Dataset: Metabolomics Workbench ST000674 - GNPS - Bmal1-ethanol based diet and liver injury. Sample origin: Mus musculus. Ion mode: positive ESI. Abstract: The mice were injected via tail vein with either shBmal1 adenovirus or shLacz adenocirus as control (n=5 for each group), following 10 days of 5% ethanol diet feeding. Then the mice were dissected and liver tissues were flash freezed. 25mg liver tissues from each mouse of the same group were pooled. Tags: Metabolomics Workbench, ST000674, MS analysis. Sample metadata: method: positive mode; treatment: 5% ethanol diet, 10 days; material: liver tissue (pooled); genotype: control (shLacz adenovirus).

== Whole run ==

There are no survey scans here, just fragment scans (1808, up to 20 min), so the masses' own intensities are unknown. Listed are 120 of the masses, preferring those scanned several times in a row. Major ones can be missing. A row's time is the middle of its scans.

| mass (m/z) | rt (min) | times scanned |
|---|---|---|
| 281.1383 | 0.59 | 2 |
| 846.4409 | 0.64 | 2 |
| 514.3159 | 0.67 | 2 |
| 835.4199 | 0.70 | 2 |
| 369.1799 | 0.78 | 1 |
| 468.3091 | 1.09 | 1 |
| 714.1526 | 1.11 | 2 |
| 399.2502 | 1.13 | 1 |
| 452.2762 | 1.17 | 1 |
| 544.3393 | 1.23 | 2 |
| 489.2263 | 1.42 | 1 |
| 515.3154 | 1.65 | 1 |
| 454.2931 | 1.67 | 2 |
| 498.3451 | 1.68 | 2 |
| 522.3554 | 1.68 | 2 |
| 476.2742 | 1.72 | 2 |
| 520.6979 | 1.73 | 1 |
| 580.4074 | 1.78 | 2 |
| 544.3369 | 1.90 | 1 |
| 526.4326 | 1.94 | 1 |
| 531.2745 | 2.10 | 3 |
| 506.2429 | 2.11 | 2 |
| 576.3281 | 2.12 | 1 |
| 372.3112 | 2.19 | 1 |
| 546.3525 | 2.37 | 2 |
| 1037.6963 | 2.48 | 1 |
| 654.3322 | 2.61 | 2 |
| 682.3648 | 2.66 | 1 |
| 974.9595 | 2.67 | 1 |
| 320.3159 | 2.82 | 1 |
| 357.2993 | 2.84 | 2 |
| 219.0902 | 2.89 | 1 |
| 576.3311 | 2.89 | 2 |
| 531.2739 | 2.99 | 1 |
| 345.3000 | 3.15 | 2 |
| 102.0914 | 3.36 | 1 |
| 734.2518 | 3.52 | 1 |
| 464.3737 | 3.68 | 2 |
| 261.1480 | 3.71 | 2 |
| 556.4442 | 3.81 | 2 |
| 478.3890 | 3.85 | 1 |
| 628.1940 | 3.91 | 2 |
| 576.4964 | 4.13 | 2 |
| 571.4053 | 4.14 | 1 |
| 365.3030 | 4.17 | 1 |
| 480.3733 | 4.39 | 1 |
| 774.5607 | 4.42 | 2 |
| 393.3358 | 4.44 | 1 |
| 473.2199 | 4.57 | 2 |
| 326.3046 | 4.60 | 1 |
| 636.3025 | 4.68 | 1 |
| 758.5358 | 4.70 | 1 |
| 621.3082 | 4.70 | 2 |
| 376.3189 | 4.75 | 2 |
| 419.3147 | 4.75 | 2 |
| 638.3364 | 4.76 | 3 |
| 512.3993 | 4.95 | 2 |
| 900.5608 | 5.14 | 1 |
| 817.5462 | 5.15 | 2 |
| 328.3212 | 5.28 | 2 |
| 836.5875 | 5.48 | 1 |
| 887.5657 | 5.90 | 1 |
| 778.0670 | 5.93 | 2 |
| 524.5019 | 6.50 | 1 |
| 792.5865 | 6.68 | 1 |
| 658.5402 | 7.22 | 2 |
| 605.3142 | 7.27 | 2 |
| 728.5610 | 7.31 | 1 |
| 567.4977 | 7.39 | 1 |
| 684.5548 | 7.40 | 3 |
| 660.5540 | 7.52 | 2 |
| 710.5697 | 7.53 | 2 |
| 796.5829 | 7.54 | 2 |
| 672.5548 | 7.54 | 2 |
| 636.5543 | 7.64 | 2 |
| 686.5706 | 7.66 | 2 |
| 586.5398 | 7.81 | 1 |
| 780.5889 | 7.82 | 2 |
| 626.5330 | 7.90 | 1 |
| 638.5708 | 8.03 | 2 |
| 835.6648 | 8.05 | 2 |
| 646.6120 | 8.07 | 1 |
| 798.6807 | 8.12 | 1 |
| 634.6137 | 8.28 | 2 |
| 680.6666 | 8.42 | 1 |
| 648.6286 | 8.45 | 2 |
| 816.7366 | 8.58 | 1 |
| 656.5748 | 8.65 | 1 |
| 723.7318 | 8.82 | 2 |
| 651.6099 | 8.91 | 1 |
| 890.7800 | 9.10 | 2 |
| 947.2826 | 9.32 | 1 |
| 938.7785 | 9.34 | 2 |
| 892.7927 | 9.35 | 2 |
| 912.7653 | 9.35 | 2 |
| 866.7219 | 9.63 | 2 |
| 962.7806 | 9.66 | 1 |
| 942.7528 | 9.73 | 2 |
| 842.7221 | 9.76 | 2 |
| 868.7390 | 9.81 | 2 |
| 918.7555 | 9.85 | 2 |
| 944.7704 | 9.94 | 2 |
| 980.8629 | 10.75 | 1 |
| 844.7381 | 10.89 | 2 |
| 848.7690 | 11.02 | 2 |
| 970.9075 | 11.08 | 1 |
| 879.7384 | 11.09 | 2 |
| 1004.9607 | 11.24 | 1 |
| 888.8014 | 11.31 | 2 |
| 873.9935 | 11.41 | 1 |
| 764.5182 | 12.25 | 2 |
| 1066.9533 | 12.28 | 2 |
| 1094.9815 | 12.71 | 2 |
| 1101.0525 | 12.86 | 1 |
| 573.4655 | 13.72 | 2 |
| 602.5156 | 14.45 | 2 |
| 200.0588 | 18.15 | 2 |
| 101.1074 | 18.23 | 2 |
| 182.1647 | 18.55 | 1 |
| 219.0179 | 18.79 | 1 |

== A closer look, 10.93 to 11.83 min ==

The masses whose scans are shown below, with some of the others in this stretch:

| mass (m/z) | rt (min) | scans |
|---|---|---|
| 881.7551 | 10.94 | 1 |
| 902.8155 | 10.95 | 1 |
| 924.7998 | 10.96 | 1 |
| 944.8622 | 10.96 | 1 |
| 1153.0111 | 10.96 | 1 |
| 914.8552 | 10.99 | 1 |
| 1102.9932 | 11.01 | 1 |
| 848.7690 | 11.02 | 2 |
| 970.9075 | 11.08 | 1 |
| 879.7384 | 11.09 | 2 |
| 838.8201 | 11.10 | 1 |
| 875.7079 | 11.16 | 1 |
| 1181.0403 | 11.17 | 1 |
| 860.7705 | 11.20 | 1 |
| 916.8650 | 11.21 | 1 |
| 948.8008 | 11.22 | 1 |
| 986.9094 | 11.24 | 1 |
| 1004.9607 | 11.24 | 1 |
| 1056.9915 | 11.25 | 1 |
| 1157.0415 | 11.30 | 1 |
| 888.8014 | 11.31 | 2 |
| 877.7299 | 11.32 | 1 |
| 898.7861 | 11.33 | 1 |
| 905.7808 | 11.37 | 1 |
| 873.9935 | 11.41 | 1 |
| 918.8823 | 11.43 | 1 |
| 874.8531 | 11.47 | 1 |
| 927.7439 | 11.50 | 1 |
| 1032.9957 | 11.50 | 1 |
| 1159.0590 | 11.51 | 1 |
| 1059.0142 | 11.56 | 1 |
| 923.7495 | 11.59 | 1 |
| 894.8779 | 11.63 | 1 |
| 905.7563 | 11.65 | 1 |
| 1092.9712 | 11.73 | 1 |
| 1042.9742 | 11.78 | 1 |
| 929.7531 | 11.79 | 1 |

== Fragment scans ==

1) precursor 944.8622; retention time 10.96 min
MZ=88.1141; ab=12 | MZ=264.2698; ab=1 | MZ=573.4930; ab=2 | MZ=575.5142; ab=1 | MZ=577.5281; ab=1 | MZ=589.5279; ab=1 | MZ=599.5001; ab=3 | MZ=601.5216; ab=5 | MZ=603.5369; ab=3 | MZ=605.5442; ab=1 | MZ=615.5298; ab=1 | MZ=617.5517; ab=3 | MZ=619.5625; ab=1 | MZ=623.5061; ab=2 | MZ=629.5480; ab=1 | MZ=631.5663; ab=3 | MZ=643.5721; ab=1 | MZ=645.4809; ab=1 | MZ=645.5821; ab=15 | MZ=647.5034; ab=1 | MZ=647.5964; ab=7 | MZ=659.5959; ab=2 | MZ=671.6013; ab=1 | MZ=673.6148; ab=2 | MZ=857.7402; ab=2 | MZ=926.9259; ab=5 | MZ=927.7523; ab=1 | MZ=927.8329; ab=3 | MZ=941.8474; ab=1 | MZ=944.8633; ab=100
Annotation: Ion formula C60H114NO6+; adduct and structure open.
Fragment ions: 573.4930: C37H65O4+ | 601.5216: C39H69O4+ | 603.5369: C39H71O4+ | 617.5517: C40H73O4+ | 629.5480: C41H73O4+ | 631.5663: C41H75O4+ | 645.5821: C42H77O4+ | 647.5964: C42H79O4+ | 659.5959: C43H79O4+ | 671.6013: C44H79O4+ | 673.6148: C44H81O4+ | 944.8633: C60H114NO6+ precursor

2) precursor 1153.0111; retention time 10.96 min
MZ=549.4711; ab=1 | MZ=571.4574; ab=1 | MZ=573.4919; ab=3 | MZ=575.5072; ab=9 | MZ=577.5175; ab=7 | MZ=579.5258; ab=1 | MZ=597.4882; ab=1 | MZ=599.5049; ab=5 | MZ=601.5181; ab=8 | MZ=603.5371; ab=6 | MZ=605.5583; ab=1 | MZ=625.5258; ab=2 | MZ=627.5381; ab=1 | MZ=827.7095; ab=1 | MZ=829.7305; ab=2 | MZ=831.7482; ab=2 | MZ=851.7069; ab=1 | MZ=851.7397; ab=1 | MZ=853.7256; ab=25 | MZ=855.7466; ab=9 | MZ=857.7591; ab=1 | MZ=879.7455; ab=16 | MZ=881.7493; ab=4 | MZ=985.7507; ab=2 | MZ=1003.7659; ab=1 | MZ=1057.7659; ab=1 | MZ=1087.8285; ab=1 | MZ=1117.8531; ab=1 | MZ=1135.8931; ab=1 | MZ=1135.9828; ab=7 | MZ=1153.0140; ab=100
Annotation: Likely formula C73H130O8 ([M+NH4]+, ion C73H134NO8+).
Fragment ions: 827.7095: C53H95O6+ | 829.7305: C53H97O6+ | 831.7482: C53H99O6+ | 853.7256: C55H97O6+ | 855.7466: C55H99O6+ | 857.7591: C55H101O6+ | 879.7455: C57H99O6+ | 1135.9828: C73H131O8+ loss of NH3 | 1153.0140: C73H134NO8+ precursor

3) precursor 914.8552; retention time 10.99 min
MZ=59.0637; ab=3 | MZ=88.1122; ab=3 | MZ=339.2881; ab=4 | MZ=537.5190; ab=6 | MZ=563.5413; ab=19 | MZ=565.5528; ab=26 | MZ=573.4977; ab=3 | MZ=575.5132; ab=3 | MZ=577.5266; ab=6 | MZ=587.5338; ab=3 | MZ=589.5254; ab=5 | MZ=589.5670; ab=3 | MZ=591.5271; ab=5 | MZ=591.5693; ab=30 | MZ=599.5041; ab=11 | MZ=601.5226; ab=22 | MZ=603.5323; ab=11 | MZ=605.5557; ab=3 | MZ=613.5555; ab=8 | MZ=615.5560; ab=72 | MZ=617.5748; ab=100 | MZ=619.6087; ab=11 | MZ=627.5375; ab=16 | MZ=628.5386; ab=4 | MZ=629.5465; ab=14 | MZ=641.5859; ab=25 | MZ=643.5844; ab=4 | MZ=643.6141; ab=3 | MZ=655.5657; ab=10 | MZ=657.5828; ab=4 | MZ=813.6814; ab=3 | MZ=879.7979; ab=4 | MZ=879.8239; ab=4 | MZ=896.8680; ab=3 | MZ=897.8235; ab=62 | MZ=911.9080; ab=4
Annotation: Best ion formula, uncertain: C59H112NO5+.
Fragment ions: 563.5413: C37H71O3+ | 591.5693: C39H75O3+ | 601.5226: C39H69O4+ | 603.5323: C39H71O4+ | 613.5555: C41H73O3+ | 615.5560: C40H73NO3+• | 617.5748: C40H75NO3+• | 641.5859: C43H77O3+ | 657.5828: C43H77O4+ | 897.8235: C59H109O5+ loss of NH3

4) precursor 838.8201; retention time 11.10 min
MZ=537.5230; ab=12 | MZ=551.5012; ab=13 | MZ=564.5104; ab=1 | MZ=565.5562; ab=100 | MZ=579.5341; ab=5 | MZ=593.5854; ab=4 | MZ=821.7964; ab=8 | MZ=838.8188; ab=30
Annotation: Best ion formula, uncertain: C53H108NO5+.
Fragment ions: 537.5230: C35H69O3+ | 565.5562: C37H73O3+ | 821.7964: C53H105O5+ loss of NH3 | 838.8188: C53H108NO5+ precursor

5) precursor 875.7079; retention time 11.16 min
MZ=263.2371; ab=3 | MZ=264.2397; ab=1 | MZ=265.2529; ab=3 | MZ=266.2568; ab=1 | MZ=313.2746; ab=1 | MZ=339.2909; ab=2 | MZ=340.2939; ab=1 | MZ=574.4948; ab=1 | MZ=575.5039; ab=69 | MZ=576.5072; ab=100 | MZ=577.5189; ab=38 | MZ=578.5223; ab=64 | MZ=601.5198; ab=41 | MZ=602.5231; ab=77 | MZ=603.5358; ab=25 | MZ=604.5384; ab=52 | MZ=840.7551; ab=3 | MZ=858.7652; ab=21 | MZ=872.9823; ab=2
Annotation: Best ion formula, uncertain: C55H96NaO6+.

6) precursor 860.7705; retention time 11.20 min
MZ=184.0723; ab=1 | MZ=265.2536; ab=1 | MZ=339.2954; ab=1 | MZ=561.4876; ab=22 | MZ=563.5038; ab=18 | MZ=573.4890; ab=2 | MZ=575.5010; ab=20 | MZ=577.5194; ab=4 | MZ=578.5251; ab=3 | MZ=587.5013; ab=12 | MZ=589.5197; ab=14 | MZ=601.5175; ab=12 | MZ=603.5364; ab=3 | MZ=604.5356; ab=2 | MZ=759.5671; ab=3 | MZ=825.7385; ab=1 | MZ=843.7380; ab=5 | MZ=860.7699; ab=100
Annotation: Ion formula C54H102NO6+; adduct and structure open.
Fragment ions: 561.4876: C36H65O4+ | 563.5038: C36H67O4+ | 573.4890: C37H65O4+ | 575.5010: C37H67O4+ | 577.5194: C37H69O4+ | 587.5013: C38H67O4+ | 589.5197: C38H69O4+ | 601.5175: C39H69O4+ | 603.5364: C39H71O4+ | 860.7699: C54H102NO6+ precursor

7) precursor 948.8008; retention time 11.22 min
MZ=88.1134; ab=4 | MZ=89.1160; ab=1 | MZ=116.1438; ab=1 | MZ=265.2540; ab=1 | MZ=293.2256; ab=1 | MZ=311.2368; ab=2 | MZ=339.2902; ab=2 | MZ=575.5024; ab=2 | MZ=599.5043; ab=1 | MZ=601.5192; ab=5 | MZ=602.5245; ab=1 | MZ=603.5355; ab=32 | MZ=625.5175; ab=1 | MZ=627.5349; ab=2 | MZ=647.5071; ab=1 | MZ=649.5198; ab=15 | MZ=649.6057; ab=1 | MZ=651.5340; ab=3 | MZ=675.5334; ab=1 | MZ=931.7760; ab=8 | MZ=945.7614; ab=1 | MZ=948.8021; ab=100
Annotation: Ion formula C61H106NO6+; adduct and structure open. Class: Glycerolipids.
Fragment ions: 311.2368: C22H31O+ | 339.2902: C21H39O3+ | 575.5024: C37H67O4+ | 601.5192: C39H69O4+ | 603.5355: C39H71O4+ | 627.5349: C41H71O4+ | 649.5198: C43H69O4+ | 651.5340: C43H71O4+ | 931.7760: C61H103O6+ loss of NH3 | 948.8021: C61H106NO6+ precursor

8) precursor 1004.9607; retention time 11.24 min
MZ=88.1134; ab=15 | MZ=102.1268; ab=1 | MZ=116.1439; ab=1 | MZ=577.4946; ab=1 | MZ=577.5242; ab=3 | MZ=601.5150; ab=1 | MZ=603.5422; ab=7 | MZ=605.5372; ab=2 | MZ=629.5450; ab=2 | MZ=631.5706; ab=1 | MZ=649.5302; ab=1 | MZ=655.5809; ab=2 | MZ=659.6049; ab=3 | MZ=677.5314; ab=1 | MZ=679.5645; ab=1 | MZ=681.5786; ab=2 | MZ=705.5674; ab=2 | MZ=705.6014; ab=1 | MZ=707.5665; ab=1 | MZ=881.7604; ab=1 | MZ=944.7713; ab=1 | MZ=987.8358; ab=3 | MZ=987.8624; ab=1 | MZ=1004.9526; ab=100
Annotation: Best ion formula, uncertain: C64H126NO6+.

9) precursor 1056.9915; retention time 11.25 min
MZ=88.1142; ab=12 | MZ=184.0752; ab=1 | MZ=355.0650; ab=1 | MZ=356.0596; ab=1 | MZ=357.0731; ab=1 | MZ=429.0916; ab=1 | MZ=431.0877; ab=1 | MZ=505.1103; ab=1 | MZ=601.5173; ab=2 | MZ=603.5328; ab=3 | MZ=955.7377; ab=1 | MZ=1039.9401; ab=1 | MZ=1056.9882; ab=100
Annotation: Best ion formula, uncertain: C68H130NO6+.

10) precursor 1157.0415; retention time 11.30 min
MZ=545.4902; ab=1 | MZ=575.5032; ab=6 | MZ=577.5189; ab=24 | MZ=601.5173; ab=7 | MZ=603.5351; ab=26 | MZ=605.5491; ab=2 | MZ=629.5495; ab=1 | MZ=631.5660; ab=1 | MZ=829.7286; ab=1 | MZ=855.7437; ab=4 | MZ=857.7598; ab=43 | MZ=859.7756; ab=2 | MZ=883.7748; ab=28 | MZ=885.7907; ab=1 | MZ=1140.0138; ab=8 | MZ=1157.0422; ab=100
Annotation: Likely formula C73H134O8 ([M+NH4]+, ion C73H138NO8+). Class: Glycerolipids.
Chance of each structure for C73H134O8 [M+NH4]+: CCCCCC=CCC=CCCCCCCCC(=O)OC(COC(=O)CCCCCCCC=CCCCCCCCC)COC(=O)CCCCCC(CCCCCCCCCCC)OC(=O)CCCCCCCCCCCCCCC (in silico), p=0.06 | CCCCCC=CCC=CCCCCCCCC(=O)OC(COC(=O)CCCCCCCC=CCCCCCCCC)COC(=O)CCCCCCCC(CCCCCCCCC)OC(=O)CCCCCCCCCCCCCCC (in silico), p=0.05 | CCCCCC=CCC=CCCCCCCCC(=O)OC(COC(=O)CCCCCCCC=CCCCCCCCC)COC(=O)CCCC(CCCCCCCCCCCCC)OC(=O)CCCCCCCCCCCCCCC (in silico), p=0.03 | something else, p=0.86
Fragment ions: 855.7437: C55H99O6+ | 857.7598: C55H101O6+ | 859.7756: C55H103O6+ | 883.7748: C57H103O6+ | 1140.0138: C73H135O8+ loss of NH3 | 1157.0422: C73H138NO8+ precursor

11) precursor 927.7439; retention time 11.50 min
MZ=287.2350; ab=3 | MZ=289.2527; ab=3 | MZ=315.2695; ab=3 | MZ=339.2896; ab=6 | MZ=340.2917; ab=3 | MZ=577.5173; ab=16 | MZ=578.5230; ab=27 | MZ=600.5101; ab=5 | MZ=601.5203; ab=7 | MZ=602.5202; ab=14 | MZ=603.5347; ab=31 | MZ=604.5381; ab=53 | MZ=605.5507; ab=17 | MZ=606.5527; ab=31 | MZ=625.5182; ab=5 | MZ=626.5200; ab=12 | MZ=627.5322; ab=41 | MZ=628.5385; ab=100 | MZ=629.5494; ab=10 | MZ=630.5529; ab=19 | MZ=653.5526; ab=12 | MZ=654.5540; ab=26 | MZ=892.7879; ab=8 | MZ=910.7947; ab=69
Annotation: Best ion formula, uncertain: C56H99N2O8+. This ion alone may not settle the call.
Fragment ions: 339.2896: C21H39O3+ | 606.5527: C41H70N2O+• | 626.5200: C40H68NO4+ | 653.5526: C43H73O4+

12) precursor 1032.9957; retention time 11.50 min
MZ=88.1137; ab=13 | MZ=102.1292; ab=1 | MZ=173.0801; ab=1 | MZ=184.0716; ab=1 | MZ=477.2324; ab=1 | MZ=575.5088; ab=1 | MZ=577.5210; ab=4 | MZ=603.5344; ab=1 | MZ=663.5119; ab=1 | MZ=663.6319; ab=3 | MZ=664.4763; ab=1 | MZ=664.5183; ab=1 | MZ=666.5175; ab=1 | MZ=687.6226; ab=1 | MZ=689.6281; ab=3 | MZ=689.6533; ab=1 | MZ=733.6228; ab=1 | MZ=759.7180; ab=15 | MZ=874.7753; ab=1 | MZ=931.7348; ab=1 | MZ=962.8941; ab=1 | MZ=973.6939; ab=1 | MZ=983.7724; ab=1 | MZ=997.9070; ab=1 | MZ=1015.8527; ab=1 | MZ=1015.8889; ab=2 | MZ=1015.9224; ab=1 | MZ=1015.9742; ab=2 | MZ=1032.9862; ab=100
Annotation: Best ion formula, uncertain: C66H130NO6+. This scan alone may not settle the call.

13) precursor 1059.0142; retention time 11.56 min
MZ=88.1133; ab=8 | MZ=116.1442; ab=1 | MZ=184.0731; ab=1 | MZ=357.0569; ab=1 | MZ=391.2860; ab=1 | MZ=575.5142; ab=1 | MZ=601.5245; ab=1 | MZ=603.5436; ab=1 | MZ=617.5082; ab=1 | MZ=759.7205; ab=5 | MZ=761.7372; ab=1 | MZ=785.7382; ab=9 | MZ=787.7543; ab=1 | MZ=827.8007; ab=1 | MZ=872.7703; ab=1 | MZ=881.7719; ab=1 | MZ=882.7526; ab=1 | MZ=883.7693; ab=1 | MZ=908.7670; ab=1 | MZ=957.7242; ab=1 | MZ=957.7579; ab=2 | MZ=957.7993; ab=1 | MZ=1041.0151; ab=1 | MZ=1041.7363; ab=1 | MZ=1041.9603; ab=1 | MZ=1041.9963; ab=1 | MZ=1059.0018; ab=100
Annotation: By mass alone: 116.1442 C7H18N+, 88.1133 C5H14N+.

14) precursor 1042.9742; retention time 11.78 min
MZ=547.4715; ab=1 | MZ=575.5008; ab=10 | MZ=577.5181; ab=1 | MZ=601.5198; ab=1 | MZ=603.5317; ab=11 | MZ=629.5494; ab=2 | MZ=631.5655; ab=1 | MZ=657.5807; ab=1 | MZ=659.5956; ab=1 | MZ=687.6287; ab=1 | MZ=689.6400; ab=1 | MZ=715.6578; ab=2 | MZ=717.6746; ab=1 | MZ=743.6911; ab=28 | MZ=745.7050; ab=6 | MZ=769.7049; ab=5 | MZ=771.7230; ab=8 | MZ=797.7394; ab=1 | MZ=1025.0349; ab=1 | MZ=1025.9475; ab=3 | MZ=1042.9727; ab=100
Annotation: Best ion formula, uncertain: C67H128NO6+.
Fragment ions: 575.5008: C37H67O4+ | 629.5494: C41H73O4+ | 657.5807: C43H77O4+ | 687.6287: C45H83O4+ | 715.6578: C47H87O4+ | 717.6746: C47H89O4+ | 743.6911: C49H91O4+ | 745.7050: C49H93O4+ | 769.7049: C51H93O4+ | 771.7230: C51H95O4+ | 1025.9475: C67H125O6+ loss of NH3 | 1042.9727: C67H128NO6+ precursor

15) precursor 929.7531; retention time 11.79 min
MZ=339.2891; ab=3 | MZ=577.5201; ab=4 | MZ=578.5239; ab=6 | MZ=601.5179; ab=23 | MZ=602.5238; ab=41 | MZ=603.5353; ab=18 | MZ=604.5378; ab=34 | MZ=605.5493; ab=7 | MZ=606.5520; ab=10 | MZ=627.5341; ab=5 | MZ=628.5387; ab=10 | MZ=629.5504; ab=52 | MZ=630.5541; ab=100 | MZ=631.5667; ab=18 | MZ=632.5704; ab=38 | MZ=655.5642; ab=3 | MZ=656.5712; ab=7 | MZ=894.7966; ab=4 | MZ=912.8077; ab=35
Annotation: Best ion formula, uncertain: C59H102NaO6+.

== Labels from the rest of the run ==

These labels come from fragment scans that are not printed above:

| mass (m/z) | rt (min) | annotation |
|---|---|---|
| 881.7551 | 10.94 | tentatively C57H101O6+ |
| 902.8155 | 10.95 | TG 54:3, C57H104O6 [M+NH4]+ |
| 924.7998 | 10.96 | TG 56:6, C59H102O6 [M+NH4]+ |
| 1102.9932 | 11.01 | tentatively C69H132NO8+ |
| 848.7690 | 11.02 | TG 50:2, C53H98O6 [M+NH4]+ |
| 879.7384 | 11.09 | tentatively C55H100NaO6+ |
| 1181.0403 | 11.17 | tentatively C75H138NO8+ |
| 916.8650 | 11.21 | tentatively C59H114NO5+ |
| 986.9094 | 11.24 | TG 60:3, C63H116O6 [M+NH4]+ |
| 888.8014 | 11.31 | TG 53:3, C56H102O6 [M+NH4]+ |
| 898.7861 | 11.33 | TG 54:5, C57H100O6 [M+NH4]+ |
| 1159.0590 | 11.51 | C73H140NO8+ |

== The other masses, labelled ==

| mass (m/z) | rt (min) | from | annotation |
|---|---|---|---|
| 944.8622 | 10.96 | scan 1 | C60H114NO6+ |
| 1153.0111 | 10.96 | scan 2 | probably C73H130O8 [M+NH4]+ |
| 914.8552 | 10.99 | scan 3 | tentatively C59H112NO5+ |
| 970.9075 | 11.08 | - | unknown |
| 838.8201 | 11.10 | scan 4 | tentatively C53H108NO5+ |
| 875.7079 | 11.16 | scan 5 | tentatively C55H96NaO6+ |
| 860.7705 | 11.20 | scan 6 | C54H102NO6+ |
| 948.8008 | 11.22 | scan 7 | C61H106NO6+ |
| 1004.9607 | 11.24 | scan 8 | tentatively C64H126NO6+ |
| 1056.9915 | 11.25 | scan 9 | tentatively C68H130NO6+ |
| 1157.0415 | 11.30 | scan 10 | probably C73H134O8 [M+NH4]+ |
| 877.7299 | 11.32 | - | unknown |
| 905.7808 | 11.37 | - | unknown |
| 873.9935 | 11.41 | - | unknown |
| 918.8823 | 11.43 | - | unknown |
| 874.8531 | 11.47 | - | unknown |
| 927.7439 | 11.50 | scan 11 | tentatively C56H99N2O8+ |
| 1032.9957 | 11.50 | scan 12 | tentatively C66H130NO6+ |
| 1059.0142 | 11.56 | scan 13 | unknown |
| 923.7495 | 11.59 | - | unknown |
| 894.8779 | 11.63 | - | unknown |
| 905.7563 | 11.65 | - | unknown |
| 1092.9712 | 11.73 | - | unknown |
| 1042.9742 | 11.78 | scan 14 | tentatively C67H128NO6+ |
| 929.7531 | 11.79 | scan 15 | tentatively C59H102NaO6+ |